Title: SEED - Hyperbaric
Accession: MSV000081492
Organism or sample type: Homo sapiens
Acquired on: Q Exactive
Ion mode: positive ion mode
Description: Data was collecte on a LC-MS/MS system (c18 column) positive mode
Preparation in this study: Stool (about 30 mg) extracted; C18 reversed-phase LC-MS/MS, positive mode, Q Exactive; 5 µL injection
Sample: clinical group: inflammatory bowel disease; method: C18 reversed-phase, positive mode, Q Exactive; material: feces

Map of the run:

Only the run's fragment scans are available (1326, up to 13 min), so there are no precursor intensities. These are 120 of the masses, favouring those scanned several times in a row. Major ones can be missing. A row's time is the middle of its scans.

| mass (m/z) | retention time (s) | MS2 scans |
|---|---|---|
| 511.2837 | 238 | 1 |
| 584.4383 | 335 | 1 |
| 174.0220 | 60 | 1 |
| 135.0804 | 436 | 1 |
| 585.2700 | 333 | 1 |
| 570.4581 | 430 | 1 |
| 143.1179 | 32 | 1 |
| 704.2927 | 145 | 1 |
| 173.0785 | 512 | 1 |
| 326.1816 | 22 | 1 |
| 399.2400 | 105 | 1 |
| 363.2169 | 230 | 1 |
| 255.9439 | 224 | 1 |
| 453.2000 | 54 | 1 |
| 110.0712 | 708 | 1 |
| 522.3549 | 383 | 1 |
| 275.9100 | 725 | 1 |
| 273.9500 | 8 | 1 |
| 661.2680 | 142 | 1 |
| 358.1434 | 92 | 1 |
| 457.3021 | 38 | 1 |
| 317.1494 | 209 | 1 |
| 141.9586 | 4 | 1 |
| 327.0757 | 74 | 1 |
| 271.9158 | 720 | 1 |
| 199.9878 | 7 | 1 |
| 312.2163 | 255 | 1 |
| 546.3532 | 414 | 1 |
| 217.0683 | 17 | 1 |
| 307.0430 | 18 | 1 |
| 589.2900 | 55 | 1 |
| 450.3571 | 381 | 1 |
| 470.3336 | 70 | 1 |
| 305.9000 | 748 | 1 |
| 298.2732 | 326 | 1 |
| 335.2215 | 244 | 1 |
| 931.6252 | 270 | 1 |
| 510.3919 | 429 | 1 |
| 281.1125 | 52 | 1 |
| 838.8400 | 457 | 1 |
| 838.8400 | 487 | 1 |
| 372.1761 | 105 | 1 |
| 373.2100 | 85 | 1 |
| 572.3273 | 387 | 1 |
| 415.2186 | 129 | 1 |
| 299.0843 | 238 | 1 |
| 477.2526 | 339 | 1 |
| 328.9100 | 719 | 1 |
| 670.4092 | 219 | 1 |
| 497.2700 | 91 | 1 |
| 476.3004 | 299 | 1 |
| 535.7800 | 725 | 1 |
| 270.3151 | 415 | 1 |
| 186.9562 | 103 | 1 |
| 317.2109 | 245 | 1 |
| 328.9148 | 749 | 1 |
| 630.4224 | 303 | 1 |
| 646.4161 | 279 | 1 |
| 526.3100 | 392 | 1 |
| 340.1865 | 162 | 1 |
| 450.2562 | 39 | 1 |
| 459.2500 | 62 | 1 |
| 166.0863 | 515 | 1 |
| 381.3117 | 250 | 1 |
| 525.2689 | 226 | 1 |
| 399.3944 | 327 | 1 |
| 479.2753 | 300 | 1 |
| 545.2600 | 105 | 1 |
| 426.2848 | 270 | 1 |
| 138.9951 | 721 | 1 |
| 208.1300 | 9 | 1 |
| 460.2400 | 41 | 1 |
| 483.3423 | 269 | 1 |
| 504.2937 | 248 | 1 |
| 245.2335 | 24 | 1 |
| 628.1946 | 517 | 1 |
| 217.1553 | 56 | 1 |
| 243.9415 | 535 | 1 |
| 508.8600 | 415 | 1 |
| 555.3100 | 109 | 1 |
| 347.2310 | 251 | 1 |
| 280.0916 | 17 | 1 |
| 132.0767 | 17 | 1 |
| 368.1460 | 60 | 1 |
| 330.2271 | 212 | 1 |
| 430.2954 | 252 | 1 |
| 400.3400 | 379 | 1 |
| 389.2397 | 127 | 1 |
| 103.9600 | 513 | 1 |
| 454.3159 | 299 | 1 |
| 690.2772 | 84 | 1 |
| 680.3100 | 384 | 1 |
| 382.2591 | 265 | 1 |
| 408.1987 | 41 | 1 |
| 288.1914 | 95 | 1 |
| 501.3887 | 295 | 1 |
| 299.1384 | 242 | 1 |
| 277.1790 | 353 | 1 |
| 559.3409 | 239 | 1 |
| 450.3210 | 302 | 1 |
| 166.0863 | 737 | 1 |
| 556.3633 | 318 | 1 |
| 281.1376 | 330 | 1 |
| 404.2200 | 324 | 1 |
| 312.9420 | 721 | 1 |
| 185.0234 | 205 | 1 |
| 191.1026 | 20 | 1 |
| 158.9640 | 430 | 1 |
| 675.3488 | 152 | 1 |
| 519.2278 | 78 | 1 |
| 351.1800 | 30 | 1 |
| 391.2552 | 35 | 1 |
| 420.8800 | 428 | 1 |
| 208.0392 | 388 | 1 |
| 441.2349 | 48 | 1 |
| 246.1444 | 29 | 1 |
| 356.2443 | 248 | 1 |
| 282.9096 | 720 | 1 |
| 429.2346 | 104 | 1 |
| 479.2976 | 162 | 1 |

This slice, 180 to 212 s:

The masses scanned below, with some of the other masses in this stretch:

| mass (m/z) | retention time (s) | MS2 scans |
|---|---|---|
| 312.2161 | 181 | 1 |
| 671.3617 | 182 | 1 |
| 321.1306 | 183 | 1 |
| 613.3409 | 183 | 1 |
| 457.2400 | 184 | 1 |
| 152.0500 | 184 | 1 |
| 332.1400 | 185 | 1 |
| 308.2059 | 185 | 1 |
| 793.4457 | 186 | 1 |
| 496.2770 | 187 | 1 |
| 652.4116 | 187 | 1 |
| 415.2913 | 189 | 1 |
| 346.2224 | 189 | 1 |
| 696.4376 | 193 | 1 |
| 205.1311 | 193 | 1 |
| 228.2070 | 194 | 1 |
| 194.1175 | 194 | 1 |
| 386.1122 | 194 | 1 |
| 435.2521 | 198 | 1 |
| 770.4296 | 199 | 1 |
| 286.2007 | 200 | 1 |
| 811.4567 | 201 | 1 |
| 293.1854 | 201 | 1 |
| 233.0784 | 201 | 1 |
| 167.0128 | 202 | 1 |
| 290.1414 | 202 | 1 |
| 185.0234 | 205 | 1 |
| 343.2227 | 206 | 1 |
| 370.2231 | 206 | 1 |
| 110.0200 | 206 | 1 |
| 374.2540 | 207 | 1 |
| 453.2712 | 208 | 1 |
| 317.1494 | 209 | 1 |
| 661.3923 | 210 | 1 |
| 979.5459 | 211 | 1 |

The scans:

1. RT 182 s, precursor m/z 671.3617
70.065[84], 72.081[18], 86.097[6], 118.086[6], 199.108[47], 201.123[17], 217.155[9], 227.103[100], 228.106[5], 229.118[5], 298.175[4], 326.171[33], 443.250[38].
Ion C30H51N6O11+, likely [M+H]+ of C30H50N6O11; structure open. Estimated probability 0.93. Likely class: Polypeptides.
Assigned peaks: 326.171 C15H24N3O5+ | 229.118 C10H17N2O4+ | 227.103 C10H15N2O4+ | 217.155 C10H21N2O3+ | 201.123 C9H17N2O3+ | 199.108 C9H15N2O3+ | 118.086 C5H12NO2+ | 86.097 C5H12N+ | 72.081 C4H10N+ | 70.065 C4H8N+

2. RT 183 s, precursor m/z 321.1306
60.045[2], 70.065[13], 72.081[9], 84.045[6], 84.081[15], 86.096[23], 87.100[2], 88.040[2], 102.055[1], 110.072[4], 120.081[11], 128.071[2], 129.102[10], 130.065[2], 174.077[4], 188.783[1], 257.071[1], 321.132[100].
Fragments with one fitting formula: 130.065 C9H8N+, 129.102 C6H13N2O+, 128.071 C6H10NO2+, 120.081 C8H10N+, 102.055 C4H8NO2+, 88.040 C3H6NO2+, 86.096 C5H12N+, 84.081 C5H10N+, 84.045 C4H6NO+, 72.081 C4H10N+, 70.065 C4H8N+, 60.045 C2H6NO+. Formula candidates: C13H17N6O4+, score 0.34. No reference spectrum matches.

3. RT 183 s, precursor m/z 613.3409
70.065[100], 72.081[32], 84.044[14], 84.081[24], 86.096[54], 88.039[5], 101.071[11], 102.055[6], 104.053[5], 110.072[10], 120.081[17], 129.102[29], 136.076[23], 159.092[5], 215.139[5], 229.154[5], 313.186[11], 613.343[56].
Fragments with one fitting formula: 136.076 C8H10NO+, 129.102 C6H13N2O+, 120.081 C8H10N+, 110.072 C5H8N3+, 102.055 C4H8NO2+, 101.071 C4H9N2O+, 88.039 C3H6NO2+, 86.096 C5H12N+, 84.081 C5H10N+, 84.044 C4H6NO+, 72.081 C4H10N+, 70.065 C4H8N+. Formula: undetermined. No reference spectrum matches.

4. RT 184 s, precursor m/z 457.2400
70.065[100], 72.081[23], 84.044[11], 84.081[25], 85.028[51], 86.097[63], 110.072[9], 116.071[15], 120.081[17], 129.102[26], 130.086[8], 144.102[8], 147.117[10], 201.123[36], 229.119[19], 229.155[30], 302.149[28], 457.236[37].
Tentative composition C19H33N6O7+. The call may need more than this one scan. Estimated probability 0.56.
Assigned peaks: 457.236 precursor | 302.149 C16H20N3O3+ | 229.155 C11H21N2O3+ | 201.123 C9H17N2O3+ | 147.117 C11H15+ | 144.102 C7H14NO2+ | 130.086 C6H12NO2+ | 129.102 C6H13N2O+ | 120.081 C8H10N+ | 116.071 C5H10NO2+ | 110.072 C5H8N3+ | 86.097 C5H12N+ | 85.028 C4H5O2+ | 84.081 C5H10N+ | 84.044 C4H6NO+ | 72.081 C4H10N+ | 70.065 C4H8N+

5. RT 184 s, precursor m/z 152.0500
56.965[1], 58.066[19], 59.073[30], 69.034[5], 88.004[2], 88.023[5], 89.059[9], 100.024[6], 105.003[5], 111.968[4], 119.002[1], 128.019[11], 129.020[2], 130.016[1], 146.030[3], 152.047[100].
Fragments with one fitting formula: 89.059 C4H9O2+, 58.066 C3H8N+. Formula: undetermined. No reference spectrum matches.

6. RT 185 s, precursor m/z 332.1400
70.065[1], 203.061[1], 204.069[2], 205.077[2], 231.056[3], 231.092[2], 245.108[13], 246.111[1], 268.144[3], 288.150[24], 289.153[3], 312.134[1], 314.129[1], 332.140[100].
Ion C17H19FN3O3+, likely [M+H]+ of C17H18FN3O3; structure open. Estimated probability 0.99. Likely class: Quinolines and derivatives.
Assigned peaks: 332.140 precursor | 312.134 C17H18N3O3+ | 288.150 C16H19FN3O+ | 268.144 C16H18N3O+ | 231.056 C12H8FN2O2+ | 70.065 C4H8N+

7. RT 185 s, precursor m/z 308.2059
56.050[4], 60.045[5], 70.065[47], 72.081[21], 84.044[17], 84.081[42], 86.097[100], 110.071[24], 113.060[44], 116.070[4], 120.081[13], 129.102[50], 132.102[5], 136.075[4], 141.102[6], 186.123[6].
Fragments with one fitting formula: 141.102 C7H13N2O+, 132.102 C6H14NO2+, 129.102 C6H13N2O+, 120.081 C8H10N+, 110.071 C5H8N3+, 86.097 C5H12N+, 84.081 C5H10N+, 84.044 C4H6NO+, 72.081 C4H10N+, 70.065 C4H8N+, 60.045 C2H6NO+. Formula: undetermined. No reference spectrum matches.

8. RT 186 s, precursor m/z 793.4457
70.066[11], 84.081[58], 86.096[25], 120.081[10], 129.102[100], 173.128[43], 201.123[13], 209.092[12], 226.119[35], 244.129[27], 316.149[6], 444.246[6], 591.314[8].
Ion C37H61N8O11+, likely [M+H]+ of C37H60N8O11; structure open. Estimated probability 0.97.
Assigned peaks: 591.314 C28H43N6O8+ | 444.246 C19H34N5O7+ | 244.129 C10H18N3O4+ | 226.119 C10H16N3O3+ | 209.092 C10H13N2O3+ | 201.123 C9H17N2O3+ | 173.128 C8H17N2O2+ | 129.102 C6H13N2O+ | 120.081 C8H10N+ | 86.096 C5H12N+ | 84.081 C5H10N+ | 70.066 C4H8N+

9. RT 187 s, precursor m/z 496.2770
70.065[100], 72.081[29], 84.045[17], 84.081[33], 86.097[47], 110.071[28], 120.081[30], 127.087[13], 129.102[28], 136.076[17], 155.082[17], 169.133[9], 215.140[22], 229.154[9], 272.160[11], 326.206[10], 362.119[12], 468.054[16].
Ion C23H38N5O7+, likely [M+H]+ of C23H37N5O7; structure open. This scan alone may not settle the call. Estimated probability 0.87.
Assigned peaks: 272.160 C12H22N3O4+ | 229.154 C11H21N2O3+ | 215.140 C10H19N2O3+ | 169.133 C9H17N2O+ | 155.082 C7H11N2O2+ | 136.076 C8H10NO+ | 129.102 C6H13N2O+ | 127.087 C6H11N2O+ | 120.081 C8H10N+ | 110.071 C5H8N3+ | 86.097 C5H12N+ | 84.081 C5H10N+ | 84.045 C4H6NO+ | 72.081 C4H10N+ | 70.065 C4H8N+

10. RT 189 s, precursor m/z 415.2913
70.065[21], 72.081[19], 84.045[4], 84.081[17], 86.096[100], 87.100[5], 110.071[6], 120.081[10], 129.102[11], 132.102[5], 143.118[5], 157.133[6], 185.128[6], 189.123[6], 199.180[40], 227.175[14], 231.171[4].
Level 3: related to the [M+H]+ ion of isoleucylisoleucyllysine, CCC(C)C(N)C(=O)NC(C(=O)NC(CCCCN)C(=O)O)C(C)CC, with +C2H2O (+42.0106 Da). Likely C20H38N4O5, observed as [M+H]+. The link is tentative.
Assigned peaks: 227.175 C12H23N2O2+ | 199.180 C11H23N2O+ | 189.123 C8H17N2O3+ | 143.118 C7H15N2O+ | 129.102 C6H13N2O+ | 120.081 C8H10N+ | 110.071 C5H8N3+ | 86.096 C5H12N+ | 84.081 C5H10N+ | 84.045 C4H6NO+ | 72.081 C4H10N+ | 70.065 C4H8N+

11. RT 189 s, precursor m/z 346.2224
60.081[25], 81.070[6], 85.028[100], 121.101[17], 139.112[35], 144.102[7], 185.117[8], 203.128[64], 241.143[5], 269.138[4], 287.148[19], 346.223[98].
CAR 10:1;O2, C17H31NO6, [M+H]+; acylcarnitine by its class-specific fragments.
Assigned peaks: 346.223 precursor | 287.148 C14H23O6+ | 269.138 C14H21O5+ | 241.143 C13H21O4+ | 203.128 C10H19O4+ | 185.117 C10H17O3+ | 144.102 C7H14NO2+ | 139.112 C9H15O+ | 121.101 C9H13+ | 85.028 C4H5O2+ | 81.070 C6H9+ | 60.081 C3H10N+

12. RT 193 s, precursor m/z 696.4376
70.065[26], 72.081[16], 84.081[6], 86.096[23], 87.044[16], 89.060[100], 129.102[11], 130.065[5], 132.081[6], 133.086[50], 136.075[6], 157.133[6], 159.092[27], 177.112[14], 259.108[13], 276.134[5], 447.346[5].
Tentative composition C30H66NO16+. Estimated probability 0.67.
Assigned peaks: 177.112 C8H17O4+ | 133.086 C6H13O3+ | 89.060 C4H9O2+ | 87.044 C4H7O2+

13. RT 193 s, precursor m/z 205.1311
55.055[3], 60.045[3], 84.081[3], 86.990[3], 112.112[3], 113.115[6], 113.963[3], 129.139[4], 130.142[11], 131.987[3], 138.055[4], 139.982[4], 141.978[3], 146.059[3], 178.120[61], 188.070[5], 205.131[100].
Ion C10H18N2NaO+, likely [M+Na]+ of C10H18N2O; structure open. This ion alone may not settle the call. Estimated probability 0.91.
Assigned peaks: 205.131 precursor | 178.120 C9H17NNaO+ | 129.139 C7H17N2+ | 112.112 C7H14N+ | 84.081 C5H10N+ | 60.045 C2H6NO+ | 55.055 C4H7+

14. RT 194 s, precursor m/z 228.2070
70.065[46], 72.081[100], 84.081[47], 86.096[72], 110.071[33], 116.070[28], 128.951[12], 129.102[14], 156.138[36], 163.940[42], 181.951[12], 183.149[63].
Tentative composition C12H26N3O+. This scan alone may not settle the call. Estimated probability 0.90.
Assigned peaks: 183.149 C10H19N2O+ | 156.138 C9H18NO+ | 129.102 C6H13N2O+ | 110.071 C5H8N3+ | 86.096 C5H12N+ | 84.081 C5H10N+ | 72.081 C4H10N+ | 70.065 C4H8N+

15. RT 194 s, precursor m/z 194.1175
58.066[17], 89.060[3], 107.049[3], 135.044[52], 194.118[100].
Tentatively (4-carboxyphenyl)methyl-trimethylazanium, C[N+](C)(C)Cc1ccc(C(=O)O)cc1 (C11H16NO2, [M]+). Estimated probability 0.58.
Assigned peaks: 194.118 precursor | 135.044 C8H7O2+ | 107.049 C7H7O+ | 58.066 C3H8N+
Possible structures for C11H16NO2 [M]+ (probability): (4-carboxyphenyl)methyl-trimethylazanium, C[N+](C)(C)Cc1ccc(C(=O)O)cc1 0.58 | (3-carboxyphenyl)methyl-trimethylazanium, C[N+](C)(C)Cc1cccc(C(=O)O)c1 0.06 | none of these 0.36

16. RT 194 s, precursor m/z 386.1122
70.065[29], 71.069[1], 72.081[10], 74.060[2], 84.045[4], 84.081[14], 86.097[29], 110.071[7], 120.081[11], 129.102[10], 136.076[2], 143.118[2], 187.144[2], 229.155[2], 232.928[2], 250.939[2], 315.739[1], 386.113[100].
Fragments with one fitting formula: 143.118 C7H15N2O+, 136.076 C8H10NO+, 129.102 C6H13N2O+, 120.081 C8H10N+, 110.071 C5H8N3+, 86.097 C5H12N+, 84.081 C5H10N+, 84.045 C4H6NO+, 74.060 C3H8NO+, 72.081 C4H10N+, 70.065 C4H8N+. Formula candidates: C14H20N5O6S+, score 0.12. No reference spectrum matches.

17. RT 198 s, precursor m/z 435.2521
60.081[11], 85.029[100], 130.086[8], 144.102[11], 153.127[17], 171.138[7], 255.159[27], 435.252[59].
Formula candidates: C20H39N2O6S+, score 0.57. If right, neutral C20H38N2O6S, [M+H]+. Assuming C20H39N2O6S+: fragments: 255.159 C14H23O4+, 171.138 C10H19O2+, 153.127 C10H17O+, 144.102 C7H14NO2+, 130.086 C6H12NO2+, 85.029 C4H5O2+, 60.081 C3H10N+. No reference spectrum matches.

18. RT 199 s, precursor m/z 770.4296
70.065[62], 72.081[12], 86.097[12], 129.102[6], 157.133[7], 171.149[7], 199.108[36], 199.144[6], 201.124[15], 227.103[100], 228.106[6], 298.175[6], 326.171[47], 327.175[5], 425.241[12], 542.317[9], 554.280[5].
Ion C35H60N7O12+, likely [M+H]+ of C35H59N7O12; structure open. Estimated probability 0.94.
Assigned peaks: 326.171 C15H24N3O5+ | 227.103 C10H15N2O4+ | 201.124 C9H17N2O3+ | 199.144 C10H19N2O2+ | 199.108 C9H15N2O3+ | 171.149 C9H19N2O+ | 157.133 C8H17N2O+ | 129.102 C6H13N2O+ | 86.097 C5H12N+ | 72.081 C4H10N+ | 70.065 C4H8N+

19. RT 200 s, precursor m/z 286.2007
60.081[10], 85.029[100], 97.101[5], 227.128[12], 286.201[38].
Ion formula C15H28NO4+; adduct and structure open. Estimated probability 1.00.
Assigned peaks: 286.201 precursor | 227.128 C12H19O4+ | 97.101 C7H13+ | 85.029 C4H5O2+ | 60.081 C3H10N+

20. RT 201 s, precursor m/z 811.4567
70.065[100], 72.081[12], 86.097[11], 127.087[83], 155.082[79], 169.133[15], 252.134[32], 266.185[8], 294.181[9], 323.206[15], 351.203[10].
Tentative composition C37H63N8O12+. Estimated probability 0.65.
Assigned peaks: 323.206 C15H31O7+ | 294.181 C15H24N3O3+ | 252.134 C12H18N3O3+ | 169.133 C9H17N2O+ | 155.082 C7H11N2O2+ | 127.087 C6H11N2O+ | 86.097 C5H12N+ | 72.081 C4H10N+ | 70.065 C4H8N+

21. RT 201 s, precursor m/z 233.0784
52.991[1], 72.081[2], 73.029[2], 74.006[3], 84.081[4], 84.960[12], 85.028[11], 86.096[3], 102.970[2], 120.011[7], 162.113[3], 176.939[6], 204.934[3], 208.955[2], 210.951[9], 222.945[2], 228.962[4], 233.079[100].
Likely inorganic or metal-containing ion. This scan alone may not settle the call. Estimated probability 0.78.

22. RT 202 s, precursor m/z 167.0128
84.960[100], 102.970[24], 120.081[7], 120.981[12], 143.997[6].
Likely inorganic or metal-containing ion. Estimated probability 0.80.

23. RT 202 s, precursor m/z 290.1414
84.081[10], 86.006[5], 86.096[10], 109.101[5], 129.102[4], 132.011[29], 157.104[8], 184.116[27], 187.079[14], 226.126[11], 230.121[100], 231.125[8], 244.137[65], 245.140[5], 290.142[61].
Ion C13H24NO4S+, likely [M+H]+ of C13H23NO4S; structure open. Estimated probability 0.71. Likely class: Carboxylic acids and derivatives.
Assigned peaks: 290.142 precursor | 244.137 C12H22NO2S+ | 230.121 C11H20NO2S+ | 226.126 C12H20NOS+ | 187.079 C9H15O2S+ | 184.116 C10H18NS+ | 157.104 C9H17S+ | 132.011 C4H6NO2S+ | 109.101 C8H13+ | 86.096 C5H12N+ | 86.006 C3H4NS+ | 84.081 C5H10N+

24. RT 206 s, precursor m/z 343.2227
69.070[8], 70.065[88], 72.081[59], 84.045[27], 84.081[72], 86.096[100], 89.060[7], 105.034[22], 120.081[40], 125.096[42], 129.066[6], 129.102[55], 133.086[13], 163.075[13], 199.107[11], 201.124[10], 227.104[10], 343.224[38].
Formula candidates: C17H31N2O5+, score 0.59. Assuming C17H31N2O5+: peaks explained: 201.124 C9H17N2O3+, 199.107 C9H15N2O3+, 163.075 C10H11O2+, 129.102 C6H13N2O+, 129.066 C5H9N2O2+, 125.096 C8H13O+, 120.081 C8H10N+, 105.034 C7H5O+, 86.096 C5H12N+, 84.081 C5H10N+, 84.045 C4H6NO+, 72.081 C4H10N+, 70.065 C4H8N+, 69.070 C5H9+. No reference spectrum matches.

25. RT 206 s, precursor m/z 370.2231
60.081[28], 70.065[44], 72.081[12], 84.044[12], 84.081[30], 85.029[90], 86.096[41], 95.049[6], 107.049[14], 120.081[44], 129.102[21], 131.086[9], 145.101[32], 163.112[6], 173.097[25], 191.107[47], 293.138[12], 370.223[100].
[M+H]+ of CAR 12:3;O2, C19H31NO6 (rule-based lipid annotation).
Assigned peaks: 370.223 precursor | 293.138 C16H21O5+ | 191.107 C12H15O2+ | 173.097 C12H13O+ | 163.112 C11H15O+ | 145.101 C11H13+ | 131.086 C10H11+ | 120.081 C8H10N+ | 107.049 C7H7O+ | 95.049 C6H7O+ | 86.096 C5H12N+ | 85.029 C4H5O2+ | 84.081 C5H10N+ | 84.044 C4H6NO+ | 72.081 C4H10N+ | 70.065 C4H8N+ | 60.081 C3H10N+

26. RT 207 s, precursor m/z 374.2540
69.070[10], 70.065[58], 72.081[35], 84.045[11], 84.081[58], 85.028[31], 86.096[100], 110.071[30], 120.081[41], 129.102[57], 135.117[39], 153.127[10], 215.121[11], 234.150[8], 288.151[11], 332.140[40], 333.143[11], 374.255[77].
Ion C19H36NO6+, likely [M+H]+ of C19H35NO6; structure open. This scan alone may not settle the call. Estimated probability 0.87.
Assigned peaks: 374.255 precursor | 153.127 C10H17O+ | 135.117 C10H15+ | 120.081 C8H10N+ | 86.096 C5H12N+ | 85.028 C4H5O2+ | 84.081 C5H10N+ | 84.045 C4H6NO+ | 72.081 C4H10N+ | 70.065 C4H8N+ | 69.070 C5H9+

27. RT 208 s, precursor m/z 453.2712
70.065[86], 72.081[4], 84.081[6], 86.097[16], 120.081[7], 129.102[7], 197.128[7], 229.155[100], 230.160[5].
Ion formula C22H37N4O6+; adduct and structure open. Estimated probability 1.00.
Assigned peaks: 229.155 C11H21N2O3+ | 197.128 C10H17N2O2+ | 129.102 C6H13N2O+ | 120.081 C8H10N+ | 86.097 C5H12N+ | 84.081 C5H10N+ | 72.081 C4H10N+ | 70.065 C4H8N+

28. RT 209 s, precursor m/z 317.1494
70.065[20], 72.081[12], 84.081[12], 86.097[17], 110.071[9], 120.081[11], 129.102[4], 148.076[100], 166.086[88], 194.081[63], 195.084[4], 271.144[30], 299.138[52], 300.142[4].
Ion formula C17H21N2O4+; adduct and structure open. Estimated probability 0.99.
Assigned peaks: 299.138 C17H19N2O3+ | 271.144 C16H19N2O2+ | 194.081 C10H12NO3+ | 166.086 C9H12NO2+ | 148.076 C9H10NO+ | 129.102 C6H13N2O+ | 120.081 C8H10N+ | 86.097 C5H12N+ | 84.081 C5H10N+ | 72.081 C4H10N+ | 70.065 C4H8N+

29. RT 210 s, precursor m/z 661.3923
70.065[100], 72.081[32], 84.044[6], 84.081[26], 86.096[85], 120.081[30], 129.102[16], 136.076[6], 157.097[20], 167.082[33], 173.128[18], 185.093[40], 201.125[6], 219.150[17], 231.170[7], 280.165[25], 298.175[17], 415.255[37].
Ion C33H53N6O8+, likely [M+H]+ of C33H52N6O8; structure open. Estimated probability 0.92.
Assigned peaks: 415.255 C19H35N4O6+ | 280.165 C14H22N3O3+ | 231.170 C11H23N2O3+ | 219.150 C13H19N2O+ | 185.093 C8H13N2O3+ | 173.128 C8H17N2O2+ | 167.082 C8H11N2O2+ | 157.097 C7H13N2O2+ | 136.076 C8H10NO+ | 129.102 C6H13N2O+ | 120.081 C8H10N+ | 86.096 C5H12N+ | 84.081 C5H10N+ | 84.044 C4H6NO+ | 72.081 C4H10N+ | 70.065 C4H8N+
Possible structures for C33H52N6O8 [M+H]+ (probability): CCC(C)C(NC(=O)C(CO)NC(=O)C1CCCN1C(=O)C(Cc1ccccc1)NC(=O)C(N)C(C)C)C(=O)NC(C(=O)O)C(C)C (in silico) 0.16 | CC(C)CC(NC(=O)C(CO)NC(=O)C1CCCN1C(=O)C(Cc1ccccc1)NC(=O)C(N)C(C)C)C(=O)NC(C(=O)O)C(C)C (in silico) 0.03 | none of these 0.81

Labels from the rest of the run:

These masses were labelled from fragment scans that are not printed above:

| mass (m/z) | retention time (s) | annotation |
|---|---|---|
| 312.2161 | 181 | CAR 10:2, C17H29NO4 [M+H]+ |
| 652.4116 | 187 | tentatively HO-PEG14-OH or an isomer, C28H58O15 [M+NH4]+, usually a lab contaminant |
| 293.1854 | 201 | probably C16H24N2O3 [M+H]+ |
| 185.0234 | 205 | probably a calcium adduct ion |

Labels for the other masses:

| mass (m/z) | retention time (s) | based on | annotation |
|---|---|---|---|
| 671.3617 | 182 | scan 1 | probably C30H50N6O11 [M+H]+ |
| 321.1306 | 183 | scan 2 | not assigned |
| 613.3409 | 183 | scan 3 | not assigned |
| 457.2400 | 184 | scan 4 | tentatively C19H33N6O7+ |
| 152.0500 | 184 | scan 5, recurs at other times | not assigned (perhaps background, or a peak's tail) |
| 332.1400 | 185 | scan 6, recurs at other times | probably C17H18FN3O3 [M+H]+ (perhaps background, or a peak's tail) |
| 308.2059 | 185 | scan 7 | not assigned |
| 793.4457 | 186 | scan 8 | probably C37H60N8O11 [M+H]+ |
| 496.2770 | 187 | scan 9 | probably C23H37N5O7 [M+H]+ |
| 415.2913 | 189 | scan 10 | probably C20H38N4O5 [M+H]+ |
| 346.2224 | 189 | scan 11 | CAR 10:1;O2, C17H31NO6 [M+H]+ |
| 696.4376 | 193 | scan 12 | tentatively C30H66NO16+ |
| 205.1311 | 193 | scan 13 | probably C10H18N2O [M+Na]+ |
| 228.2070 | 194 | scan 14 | tentatively C12H26N3O+ |
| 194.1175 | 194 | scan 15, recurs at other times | tentatively (4-carboxyphenyl)methyl-trimethylazanium, C11H16NO2 [M]+, usually a lab contaminant (perhaps background, or a peak's tail) |
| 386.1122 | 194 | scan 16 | not assigned |
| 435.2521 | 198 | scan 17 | not assigned |
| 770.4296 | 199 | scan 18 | probably C35H59N7O12 [M+H]+ |
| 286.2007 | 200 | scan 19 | C15H28NO4+ |
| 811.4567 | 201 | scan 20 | tentatively C37H63N8O12+ |
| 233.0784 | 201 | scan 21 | probably an inorganic or metal-containing ion |
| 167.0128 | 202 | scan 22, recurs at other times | probably an inorganic or metal-containing ion (perhaps background, or a peak's tail) |
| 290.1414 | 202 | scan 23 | probably C13H23NO4S [M+H]+ |
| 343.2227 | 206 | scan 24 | not assigned |
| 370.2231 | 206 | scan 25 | CAR 12:3;O2, C19H31NO6 [M+H]+ |
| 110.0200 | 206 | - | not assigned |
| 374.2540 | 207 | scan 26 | probably C19H35NO6 [M+H]+ |
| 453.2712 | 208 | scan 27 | C22H37N4O6+ |
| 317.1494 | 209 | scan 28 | C17H21N2O4+ |
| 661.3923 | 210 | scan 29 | probably C33H52N6O8 [M+H]+ |
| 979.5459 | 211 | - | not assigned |